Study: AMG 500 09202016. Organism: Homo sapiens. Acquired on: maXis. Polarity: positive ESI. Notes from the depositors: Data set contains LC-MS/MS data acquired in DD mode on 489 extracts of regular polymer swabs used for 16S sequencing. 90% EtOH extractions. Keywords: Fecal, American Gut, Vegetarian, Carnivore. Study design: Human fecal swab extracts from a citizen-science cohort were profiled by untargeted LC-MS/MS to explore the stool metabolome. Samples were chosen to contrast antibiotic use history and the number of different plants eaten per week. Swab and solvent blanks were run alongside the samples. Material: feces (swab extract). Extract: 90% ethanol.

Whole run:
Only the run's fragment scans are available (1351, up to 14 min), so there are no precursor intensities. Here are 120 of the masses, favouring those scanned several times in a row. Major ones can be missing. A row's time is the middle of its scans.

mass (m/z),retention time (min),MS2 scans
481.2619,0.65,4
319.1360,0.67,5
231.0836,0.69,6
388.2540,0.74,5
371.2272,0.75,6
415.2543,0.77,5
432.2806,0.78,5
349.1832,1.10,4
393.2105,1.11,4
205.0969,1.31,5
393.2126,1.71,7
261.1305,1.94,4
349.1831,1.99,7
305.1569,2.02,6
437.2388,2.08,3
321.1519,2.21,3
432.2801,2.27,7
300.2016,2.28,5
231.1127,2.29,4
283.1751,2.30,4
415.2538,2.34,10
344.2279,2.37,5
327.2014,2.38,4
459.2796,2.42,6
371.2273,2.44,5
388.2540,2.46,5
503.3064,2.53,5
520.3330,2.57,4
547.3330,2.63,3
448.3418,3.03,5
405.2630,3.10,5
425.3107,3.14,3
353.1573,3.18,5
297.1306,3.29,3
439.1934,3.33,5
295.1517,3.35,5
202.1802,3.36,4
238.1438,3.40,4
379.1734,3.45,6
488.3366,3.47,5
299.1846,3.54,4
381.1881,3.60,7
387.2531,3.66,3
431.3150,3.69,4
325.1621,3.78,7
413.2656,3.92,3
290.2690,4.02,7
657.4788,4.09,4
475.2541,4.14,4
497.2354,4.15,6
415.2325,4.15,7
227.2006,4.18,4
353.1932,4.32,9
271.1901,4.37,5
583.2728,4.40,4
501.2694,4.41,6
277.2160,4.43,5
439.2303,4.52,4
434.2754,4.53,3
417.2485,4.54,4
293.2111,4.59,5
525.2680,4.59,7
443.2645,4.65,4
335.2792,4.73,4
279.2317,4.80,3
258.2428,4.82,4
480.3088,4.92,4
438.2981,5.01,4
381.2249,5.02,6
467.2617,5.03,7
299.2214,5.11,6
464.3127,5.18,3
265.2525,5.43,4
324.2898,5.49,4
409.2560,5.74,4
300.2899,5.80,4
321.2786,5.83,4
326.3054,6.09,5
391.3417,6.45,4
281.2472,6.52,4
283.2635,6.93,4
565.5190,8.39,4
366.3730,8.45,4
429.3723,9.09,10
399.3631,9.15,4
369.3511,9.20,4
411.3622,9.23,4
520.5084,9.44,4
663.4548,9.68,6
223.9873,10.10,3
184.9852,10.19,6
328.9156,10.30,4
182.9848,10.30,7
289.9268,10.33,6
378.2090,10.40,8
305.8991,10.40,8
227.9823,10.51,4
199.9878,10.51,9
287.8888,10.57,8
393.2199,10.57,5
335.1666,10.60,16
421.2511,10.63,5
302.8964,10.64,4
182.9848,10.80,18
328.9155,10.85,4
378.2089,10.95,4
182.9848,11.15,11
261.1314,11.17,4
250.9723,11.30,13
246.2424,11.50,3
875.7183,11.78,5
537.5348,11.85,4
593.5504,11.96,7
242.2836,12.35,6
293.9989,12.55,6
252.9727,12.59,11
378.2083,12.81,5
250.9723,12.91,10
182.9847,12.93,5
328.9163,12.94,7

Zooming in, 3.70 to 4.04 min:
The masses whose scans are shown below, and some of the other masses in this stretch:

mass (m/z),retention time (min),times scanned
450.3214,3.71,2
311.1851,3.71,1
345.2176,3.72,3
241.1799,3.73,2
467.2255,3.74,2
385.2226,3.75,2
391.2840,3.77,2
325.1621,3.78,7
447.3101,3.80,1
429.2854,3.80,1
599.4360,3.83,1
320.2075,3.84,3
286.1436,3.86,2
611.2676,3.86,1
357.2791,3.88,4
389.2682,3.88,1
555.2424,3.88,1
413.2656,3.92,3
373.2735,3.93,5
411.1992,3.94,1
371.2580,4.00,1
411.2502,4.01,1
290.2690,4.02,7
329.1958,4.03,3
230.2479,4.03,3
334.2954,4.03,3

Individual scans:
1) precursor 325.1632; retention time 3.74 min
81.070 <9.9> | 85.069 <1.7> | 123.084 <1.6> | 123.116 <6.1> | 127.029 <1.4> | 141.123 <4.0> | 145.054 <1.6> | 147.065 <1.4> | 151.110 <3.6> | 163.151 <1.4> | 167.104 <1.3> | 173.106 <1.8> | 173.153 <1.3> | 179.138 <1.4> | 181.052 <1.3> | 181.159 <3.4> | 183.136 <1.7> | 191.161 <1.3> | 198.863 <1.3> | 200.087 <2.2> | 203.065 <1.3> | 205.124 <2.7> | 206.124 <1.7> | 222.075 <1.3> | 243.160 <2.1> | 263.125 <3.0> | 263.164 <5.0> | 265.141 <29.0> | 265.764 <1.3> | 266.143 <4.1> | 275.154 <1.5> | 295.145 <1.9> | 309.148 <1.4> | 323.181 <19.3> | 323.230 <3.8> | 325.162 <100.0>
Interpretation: Tentative composition C15H26NaO6+. A better scan would help confirm this. (p = 0.75).
Peak formulas, by exact mass:
- 325.162 C15H26NaO6+ (precursor)
- 265.141 C13H22NaO4+ (C2H4O2 lost)
- 263.125 C13H20NaO4+ (C2H6O2 lost)
- 183.136 C9H20NaO2+
- 181.159 C12H21O+
- 173.153 C10H21O2+
- 167.104 C8H16NaO2+
- 151.110 C10H15O+
- 147.065 C6H11O4+
- 123.116 C9H15+
- 81.070 C6H9+

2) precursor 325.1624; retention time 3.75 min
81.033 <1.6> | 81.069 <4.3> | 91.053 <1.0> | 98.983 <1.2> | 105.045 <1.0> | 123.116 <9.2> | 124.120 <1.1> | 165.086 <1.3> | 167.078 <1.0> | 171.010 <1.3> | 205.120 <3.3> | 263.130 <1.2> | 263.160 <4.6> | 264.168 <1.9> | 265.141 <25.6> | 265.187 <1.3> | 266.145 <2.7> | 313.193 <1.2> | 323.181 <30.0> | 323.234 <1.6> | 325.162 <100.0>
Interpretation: Tentative composition C15H26NaO6+. A better scan would help confirm this. (p = 0.76).
Peak formulas, by exact mass:
- 325.162 C15H26NaO6+ (precursor)
- 265.141 C13H22NaO4+ (C2H4O2 lost)
- 263.160 C14H24NaO3+ (CH2O3 lost)
- 123.116 C9H15+
- 81.069 C6H9+
- 81.033 C5H5O+

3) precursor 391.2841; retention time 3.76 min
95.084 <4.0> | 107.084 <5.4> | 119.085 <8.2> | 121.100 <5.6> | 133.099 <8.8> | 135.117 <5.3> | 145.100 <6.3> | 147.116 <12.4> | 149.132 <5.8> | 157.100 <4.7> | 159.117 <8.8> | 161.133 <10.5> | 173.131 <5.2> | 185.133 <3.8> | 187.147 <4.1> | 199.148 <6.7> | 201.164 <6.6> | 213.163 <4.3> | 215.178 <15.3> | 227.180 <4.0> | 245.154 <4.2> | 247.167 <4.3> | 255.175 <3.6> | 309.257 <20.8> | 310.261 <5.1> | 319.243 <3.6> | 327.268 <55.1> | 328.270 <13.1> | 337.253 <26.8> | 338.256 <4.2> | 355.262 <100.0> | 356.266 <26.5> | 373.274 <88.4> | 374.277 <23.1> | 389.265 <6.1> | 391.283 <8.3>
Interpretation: [M+H]+ of C24H38O4; best candidate, uncertain: 12-Ketolithocholic acid, CC(CCC(=O)O)C1CCC2C3CCC4CC(O)CCC4(C)C3CC(=O)C12C. (p = 0.59).
Peak formulas, by exact mass:
- 391.283 C24H39O4+ (precursor)
- 355.262 C24H35O2+ (2 H2O lost)
- 327.268 C23H35O+ (CH2O2 + H2O lost)
- 309.257 C23H33+
- 245.154 C16H21O2+
- 215.178 C16H23+
- 213.163 C16H21+
- 201.164 C15H21+
- 199.148 C15H19+
- 187.147 C14H19+
- 173.131 C13H17+
- 159.117 C12H15+
- 157.100 C12H13+
- 149.132 C11H17+
- 147.116 C11H15+
- 145.100 C11H13+
- 135.117 C10H15+
- 121.100 C9H13+
- 119.085 C9H11+
Chance of each structure for C24H38O4 [M+H]+:
- 12-Ketolithocholic acid, CC(CCC(=O)O)C1CCC2C3CCC4CC(O)CCC4(C)C3CC(=O)C12C: 59%
- CC(CCC(=O)O)C1CCC2C3CCC4CCCCC4(C)C3C(=O)C(O)C12C: 7%
- 3beta-Hydroxy-11-oxo-5beta-cholan-24-oic Acid, CC(CCC(=O)O)C1CCC2C3CCC4CC(O)CCC4(C)C3C(=O)CC12C: 4%
- 3a,7k-chenodeoxy-cholic-acid, CC(CCC(=O)O)C1CCC2C3C(=O)CC4CC(O)CCC4(C)C3CCC12C: 4%
- 7beta-Hydroxy-12-oxo-5beta-cholan-24-oic Acid, CC(CCC(=O)O)C1CCC2C3C(O)CC4CCCCC4(C)C3CC(=O)C12C: 4%
- none of these: 22%

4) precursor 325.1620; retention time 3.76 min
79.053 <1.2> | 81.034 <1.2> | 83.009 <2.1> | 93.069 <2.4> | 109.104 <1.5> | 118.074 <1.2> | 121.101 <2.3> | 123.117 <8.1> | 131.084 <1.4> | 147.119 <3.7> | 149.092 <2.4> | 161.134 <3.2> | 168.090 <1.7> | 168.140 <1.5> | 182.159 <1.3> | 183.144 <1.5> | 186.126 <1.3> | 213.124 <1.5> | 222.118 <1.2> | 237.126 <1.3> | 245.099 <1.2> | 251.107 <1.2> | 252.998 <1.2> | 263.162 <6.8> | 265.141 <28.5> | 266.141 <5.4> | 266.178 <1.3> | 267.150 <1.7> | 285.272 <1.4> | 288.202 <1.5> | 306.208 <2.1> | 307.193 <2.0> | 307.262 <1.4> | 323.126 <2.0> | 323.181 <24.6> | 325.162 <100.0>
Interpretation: Tentative composition C15H26NaO6+.

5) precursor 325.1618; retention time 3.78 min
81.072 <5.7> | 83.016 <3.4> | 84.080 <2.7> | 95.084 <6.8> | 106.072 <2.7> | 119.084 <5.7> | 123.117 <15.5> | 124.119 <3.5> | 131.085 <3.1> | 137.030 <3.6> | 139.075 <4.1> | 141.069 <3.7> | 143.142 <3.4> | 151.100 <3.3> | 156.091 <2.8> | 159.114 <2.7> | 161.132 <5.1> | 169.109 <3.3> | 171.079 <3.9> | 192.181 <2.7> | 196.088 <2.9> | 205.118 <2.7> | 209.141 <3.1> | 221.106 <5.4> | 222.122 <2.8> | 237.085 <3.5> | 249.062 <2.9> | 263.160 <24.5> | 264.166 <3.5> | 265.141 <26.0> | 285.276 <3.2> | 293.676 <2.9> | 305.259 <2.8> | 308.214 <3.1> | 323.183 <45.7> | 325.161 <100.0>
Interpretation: Tentative composition C15H26NaO6+.

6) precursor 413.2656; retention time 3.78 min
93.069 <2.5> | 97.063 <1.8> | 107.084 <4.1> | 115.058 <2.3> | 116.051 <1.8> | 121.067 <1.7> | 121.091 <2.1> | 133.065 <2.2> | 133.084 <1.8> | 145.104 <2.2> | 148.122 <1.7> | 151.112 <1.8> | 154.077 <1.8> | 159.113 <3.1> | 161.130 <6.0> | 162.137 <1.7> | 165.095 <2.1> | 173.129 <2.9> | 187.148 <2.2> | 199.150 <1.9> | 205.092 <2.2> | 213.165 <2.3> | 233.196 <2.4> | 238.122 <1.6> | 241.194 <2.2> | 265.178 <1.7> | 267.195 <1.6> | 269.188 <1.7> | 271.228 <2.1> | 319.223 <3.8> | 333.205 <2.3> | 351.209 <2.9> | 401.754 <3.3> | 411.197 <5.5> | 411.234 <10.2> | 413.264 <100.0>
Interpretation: Tentative composition C24H38NaO4+. A better scan would help confirm this.

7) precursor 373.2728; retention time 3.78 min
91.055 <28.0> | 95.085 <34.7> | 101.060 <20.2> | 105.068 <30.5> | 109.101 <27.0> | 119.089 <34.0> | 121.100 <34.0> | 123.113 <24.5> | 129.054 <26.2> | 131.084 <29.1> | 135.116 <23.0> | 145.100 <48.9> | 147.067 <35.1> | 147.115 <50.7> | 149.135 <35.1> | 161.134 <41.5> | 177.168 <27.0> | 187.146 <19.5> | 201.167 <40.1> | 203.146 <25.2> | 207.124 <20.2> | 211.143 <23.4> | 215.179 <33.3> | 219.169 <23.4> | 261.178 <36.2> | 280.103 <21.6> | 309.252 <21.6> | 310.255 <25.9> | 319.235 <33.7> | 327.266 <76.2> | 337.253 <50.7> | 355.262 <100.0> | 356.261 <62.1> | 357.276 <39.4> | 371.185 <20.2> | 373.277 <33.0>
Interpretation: The ion is C24H37O3+.

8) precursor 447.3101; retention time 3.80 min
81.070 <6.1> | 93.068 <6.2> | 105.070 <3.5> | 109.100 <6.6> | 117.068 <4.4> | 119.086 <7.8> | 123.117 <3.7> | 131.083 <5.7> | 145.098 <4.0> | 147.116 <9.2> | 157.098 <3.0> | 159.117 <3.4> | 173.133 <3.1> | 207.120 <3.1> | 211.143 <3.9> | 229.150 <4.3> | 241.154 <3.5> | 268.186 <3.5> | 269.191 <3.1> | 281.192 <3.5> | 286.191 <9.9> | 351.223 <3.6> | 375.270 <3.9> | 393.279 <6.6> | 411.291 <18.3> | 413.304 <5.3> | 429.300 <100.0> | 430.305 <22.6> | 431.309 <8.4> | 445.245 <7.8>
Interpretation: C27H43O5+; most likely C27H42O5 as [M+H]+. No structure assigned. (p = 0.81).
Peak formulas, by exact mass:
- 429.300 C27H41O4+ (H2O lost)
- 393.279 C27H37O2+ (3 H2O lost)
- 147.116 C11H15+
- 119.086 C9H11+
- 81.070 C6H9+
Chance of each structure for C27H42O5 [M+H]+:
- CC1CCC2(OC1)OC1CC3C4CCC5CC(O)CCC5(C)C4C(=O)C(O)C3(C)C1C2C: 22%
- CC(CCC(=O)O)C1CCC2(C)C3C(=O)CC4C(C)(C)C(O)CCC4(C)C3C(=O)CC12C: 8%
- none of these: 70%

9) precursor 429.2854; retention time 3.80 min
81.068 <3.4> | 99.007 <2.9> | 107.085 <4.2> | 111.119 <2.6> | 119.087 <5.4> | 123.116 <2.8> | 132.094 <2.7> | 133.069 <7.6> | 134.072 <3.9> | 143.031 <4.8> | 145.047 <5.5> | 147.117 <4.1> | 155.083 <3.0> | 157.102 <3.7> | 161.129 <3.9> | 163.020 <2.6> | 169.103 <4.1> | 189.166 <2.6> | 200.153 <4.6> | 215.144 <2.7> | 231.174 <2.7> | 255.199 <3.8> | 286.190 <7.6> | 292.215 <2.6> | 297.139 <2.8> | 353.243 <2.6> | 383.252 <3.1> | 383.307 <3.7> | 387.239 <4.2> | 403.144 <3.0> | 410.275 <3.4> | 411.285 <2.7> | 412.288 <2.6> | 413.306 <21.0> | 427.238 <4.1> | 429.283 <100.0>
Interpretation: Low-mass fragments fit 107.085 C8H11+, 99.007 C4H3O3+. Formula: undetermined. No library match.

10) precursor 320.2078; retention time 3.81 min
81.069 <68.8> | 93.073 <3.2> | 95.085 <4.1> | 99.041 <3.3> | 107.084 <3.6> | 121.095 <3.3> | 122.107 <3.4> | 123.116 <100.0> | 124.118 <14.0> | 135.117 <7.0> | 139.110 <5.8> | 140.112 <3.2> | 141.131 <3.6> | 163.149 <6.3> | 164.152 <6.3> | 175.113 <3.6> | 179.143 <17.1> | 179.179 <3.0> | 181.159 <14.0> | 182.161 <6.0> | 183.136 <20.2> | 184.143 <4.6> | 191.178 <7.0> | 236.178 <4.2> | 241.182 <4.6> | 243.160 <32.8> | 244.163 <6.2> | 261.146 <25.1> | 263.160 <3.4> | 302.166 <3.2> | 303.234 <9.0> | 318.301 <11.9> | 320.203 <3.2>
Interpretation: Tentative composition C15H30NO6+. A better scan would help confirm this. (p = 0.83).
Peak formulas, by exact mass:
- 320.203 C15H30NO6+ (precursor)
- 191.178 C14H23+
- 179.143 C12H19O+
- 135.117 C10H15+
- 123.116 C9H15+
- 95.085 C7H11+
- 81.069 C6H9+

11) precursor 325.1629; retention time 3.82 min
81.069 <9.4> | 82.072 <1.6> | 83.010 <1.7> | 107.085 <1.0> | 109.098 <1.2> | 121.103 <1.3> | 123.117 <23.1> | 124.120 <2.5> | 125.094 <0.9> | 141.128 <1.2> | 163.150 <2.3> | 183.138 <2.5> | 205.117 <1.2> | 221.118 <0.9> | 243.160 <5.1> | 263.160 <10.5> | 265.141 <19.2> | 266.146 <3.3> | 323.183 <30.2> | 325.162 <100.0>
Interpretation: C15H26NaO6+; most likely C15H26O6 as [M+Na]+. No structure assigned. (p = 0.98).
Peak formulas, by exact mass:
- 325.162 C15H26NaO6+ (precursor)
- 265.141 C13H22NaO4+ (C2H4O2 lost)
- 183.138 C11H19O2+
- 123.117 C9H15+
- 83.010 C2H4NaO2+
- 81.069 C6H9+
Chance of each structure for C15H26O6 [M+Na]+:
- 2,2-bis(acetyloxymethyl)heptyl acetate, CCCCCC(COC(C)=O)(COC(C)=O)COC(C)=O: 8%
- (3,6-diacetyloxy-2,4-dimethylheptyl) acetate, CC(=O)OCC(C)C(OC(C)=O)C(C)CC(C)OC(C)=O: 8%
- none of these: 84%

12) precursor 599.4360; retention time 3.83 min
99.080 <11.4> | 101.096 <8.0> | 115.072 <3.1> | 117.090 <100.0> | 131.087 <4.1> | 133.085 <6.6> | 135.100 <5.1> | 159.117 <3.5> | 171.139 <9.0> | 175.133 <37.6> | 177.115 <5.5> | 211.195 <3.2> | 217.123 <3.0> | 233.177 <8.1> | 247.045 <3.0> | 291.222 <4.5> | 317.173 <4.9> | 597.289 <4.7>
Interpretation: [M+H]+ of C30H62O11; probably PPG (10), CC(O)COC(C)COC(C)COC(C)COC(C)COC(C)COC(C)COC(C)COC(C)COC(C)CO or a near isomer. (p = 0.89).
Peak formulas, by exact mass:
- 317.173 C19H25O4+
- 175.133 C9H19O3+
- 135.100 C6H15O3+
- 133.085 C6H13O3+
- 117.090 C6H13O2+
- 101.096 C6H13O+
- 99.080 C6H11O+
Chance of each structure for C30H62O11 [M+H]+:
- PPG (10), CC(O)COC(C)COC(C)COC(C)COC(C)COC(C)COC(C)COC(C)COC(C)COC(C)CO: 23%
- CC(O)COC(C)COC(C)COC(C)COC(C)COCC(C)OCC(C)OCC(C)OCC(C)OCC(C)O: 9%
- none of these: 68%

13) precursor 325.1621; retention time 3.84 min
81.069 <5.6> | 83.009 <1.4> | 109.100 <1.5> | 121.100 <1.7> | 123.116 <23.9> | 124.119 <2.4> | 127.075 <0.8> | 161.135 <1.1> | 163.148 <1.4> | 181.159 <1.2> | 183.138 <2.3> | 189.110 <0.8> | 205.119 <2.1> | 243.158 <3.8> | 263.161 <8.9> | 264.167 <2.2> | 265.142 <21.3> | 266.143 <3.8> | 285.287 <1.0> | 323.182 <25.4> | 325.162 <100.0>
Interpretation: C15H26NaO6+; most likely C15H26O6 as [M+Na]+. No structure assigned. (p = 0.98).
Peak formulas, by exact mass:
- 325.162 C15H26NaO6+ (precursor)
- 265.142 C15H21O4+
- 263.161 C14H24NaO3+ (CH2O3 lost)
- 243.158 C13H23O4+ (C2H3NaO2 lost)
- 205.119 C11H18NaO2+
- 183.138 C11H19O2+
- 181.159 C12H21O+
- 163.148 C12H19+
- 123.116 C9H15+
- 121.100 C9H13+
- 109.100 C8H13+
- 81.069 C6H9+
Chance of each structure for C15H26O6 [M+Na]+:
- 2,2-bis(acetyloxymethyl)heptyl acetate, CCCCCC(COC(C)=O)(COC(C)=O)COC(C)=O: 8%
- (3,6-diacetyloxy-2,4-dimethylheptyl) acetate, CC(=O)OCC(C)C(OC(C)=O)C(C)CC(C)OC(C)=O: 8%
- none of these: 84%

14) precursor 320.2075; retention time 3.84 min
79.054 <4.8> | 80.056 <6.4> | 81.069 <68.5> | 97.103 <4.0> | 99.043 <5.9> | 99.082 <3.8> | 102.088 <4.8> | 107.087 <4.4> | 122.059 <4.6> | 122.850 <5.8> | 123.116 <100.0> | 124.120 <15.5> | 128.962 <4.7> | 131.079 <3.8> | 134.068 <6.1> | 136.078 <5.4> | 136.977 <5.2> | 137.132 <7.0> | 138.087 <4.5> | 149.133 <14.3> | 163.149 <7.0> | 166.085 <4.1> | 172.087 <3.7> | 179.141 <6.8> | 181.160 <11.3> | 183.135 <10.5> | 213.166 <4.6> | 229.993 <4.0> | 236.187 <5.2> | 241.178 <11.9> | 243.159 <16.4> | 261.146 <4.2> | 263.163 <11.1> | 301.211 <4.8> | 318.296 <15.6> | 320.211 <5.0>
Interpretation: Appears at about the same time as scan 11, and the two masses fit one molecule, C15H26O6, as [M+Na]+ there and [M+NH4]+ here. So this ion is probably C15H30NO6+.
Peak formulas, by exact mass:
- 243.159 C13H23O4+ (C2H7NO2 lost)
- 241.178 C14H25O3+ (CH5NO3 lost)
- 166.085 C9H12NO2+
- 137.132 C10H17+
- 123.116 C9H15+
- 122.059 C7H8NO+
- 81.069 C6H9+
- 79.054 C6H7+

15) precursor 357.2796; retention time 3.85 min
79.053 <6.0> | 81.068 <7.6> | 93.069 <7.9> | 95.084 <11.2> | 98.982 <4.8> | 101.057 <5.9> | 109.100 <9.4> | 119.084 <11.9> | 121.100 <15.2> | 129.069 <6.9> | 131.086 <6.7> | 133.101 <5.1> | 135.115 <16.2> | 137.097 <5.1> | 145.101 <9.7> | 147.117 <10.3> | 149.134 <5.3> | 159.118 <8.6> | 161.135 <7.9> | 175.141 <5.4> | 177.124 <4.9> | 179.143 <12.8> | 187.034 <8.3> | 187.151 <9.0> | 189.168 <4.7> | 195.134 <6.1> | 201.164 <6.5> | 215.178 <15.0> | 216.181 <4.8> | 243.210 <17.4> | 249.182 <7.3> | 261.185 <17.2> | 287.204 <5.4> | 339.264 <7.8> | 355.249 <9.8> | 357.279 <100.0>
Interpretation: The ion is C24H37O2+.

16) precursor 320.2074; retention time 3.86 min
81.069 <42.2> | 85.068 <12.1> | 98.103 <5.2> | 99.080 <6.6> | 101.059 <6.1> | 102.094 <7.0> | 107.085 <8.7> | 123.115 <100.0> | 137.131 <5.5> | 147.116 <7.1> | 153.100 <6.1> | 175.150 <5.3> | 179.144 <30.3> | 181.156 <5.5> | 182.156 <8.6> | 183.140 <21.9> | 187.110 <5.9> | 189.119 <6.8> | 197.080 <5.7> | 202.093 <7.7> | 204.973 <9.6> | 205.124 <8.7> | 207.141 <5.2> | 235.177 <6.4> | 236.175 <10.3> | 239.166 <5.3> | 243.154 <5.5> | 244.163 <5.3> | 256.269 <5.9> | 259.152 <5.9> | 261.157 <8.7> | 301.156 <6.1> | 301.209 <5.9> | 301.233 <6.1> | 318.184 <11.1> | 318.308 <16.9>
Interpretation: Comes out with scan 11, and the two masses fit one molecule, C15H26O6, as [M+Na]+ there and [M+NH4]+ here. The ion is then C15H30NO6+.

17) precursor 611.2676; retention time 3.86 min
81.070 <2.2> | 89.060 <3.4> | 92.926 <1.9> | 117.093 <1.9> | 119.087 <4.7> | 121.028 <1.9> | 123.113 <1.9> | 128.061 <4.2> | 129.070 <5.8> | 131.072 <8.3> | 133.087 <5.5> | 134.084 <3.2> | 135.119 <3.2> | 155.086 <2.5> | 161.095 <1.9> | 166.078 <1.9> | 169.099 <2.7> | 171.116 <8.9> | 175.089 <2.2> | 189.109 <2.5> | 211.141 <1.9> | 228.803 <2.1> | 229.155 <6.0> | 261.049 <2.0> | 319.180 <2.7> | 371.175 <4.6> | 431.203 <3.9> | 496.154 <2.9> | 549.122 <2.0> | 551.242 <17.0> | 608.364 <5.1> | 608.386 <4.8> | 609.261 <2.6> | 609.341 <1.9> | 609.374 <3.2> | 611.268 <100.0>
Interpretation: Tentative composition C28H44NaO13+.

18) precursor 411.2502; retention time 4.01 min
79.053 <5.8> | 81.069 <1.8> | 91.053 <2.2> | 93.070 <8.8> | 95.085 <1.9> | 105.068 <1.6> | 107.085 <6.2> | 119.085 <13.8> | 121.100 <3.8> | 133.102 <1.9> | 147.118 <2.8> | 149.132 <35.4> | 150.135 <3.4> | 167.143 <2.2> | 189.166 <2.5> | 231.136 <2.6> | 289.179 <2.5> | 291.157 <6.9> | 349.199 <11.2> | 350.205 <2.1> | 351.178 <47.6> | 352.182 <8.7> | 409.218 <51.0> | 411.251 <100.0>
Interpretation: Tentative composition C24H36NaO4+. A better scan would help confirm this.

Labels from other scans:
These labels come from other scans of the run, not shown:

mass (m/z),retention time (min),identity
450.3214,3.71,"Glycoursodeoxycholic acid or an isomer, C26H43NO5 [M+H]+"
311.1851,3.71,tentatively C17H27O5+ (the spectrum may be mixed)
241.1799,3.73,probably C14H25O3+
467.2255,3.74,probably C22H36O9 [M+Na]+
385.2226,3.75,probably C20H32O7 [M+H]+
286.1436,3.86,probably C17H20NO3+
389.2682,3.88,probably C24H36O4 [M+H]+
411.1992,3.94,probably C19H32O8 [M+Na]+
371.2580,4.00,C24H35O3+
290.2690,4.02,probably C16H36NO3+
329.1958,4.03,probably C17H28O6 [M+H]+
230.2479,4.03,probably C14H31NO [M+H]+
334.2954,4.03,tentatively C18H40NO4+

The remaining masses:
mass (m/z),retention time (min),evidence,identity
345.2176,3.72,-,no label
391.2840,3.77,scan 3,"tentatively 12-Ketolithocholic acid, C24H38O4 [M+H]+"
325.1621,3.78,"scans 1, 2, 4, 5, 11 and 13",probably C15H26O6 [M+Na]+
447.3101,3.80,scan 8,probably C27H42O5 [M+H]+
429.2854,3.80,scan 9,no label
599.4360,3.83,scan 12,"likely PPG (10) or an isomer, C30H62O11 [M+H]+, usually a lab contaminant"
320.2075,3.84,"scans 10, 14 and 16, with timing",probably [M+NH4]+ of the molecule that gives 325.1621 (C15H26O6)
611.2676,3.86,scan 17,tentatively C28H44NaO13+
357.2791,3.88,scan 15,probably C24H37O2+
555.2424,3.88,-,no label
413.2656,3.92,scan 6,tentatively C24H38NaO4+
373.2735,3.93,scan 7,probably C24H37O3+
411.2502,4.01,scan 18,tentatively C24H36NaO4+

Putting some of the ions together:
- At 3.78 min, 2 masses probably come from one molecule, C15H26O6: 325.1621 [M+Na]+ and 320.2075 [M+NH4]+.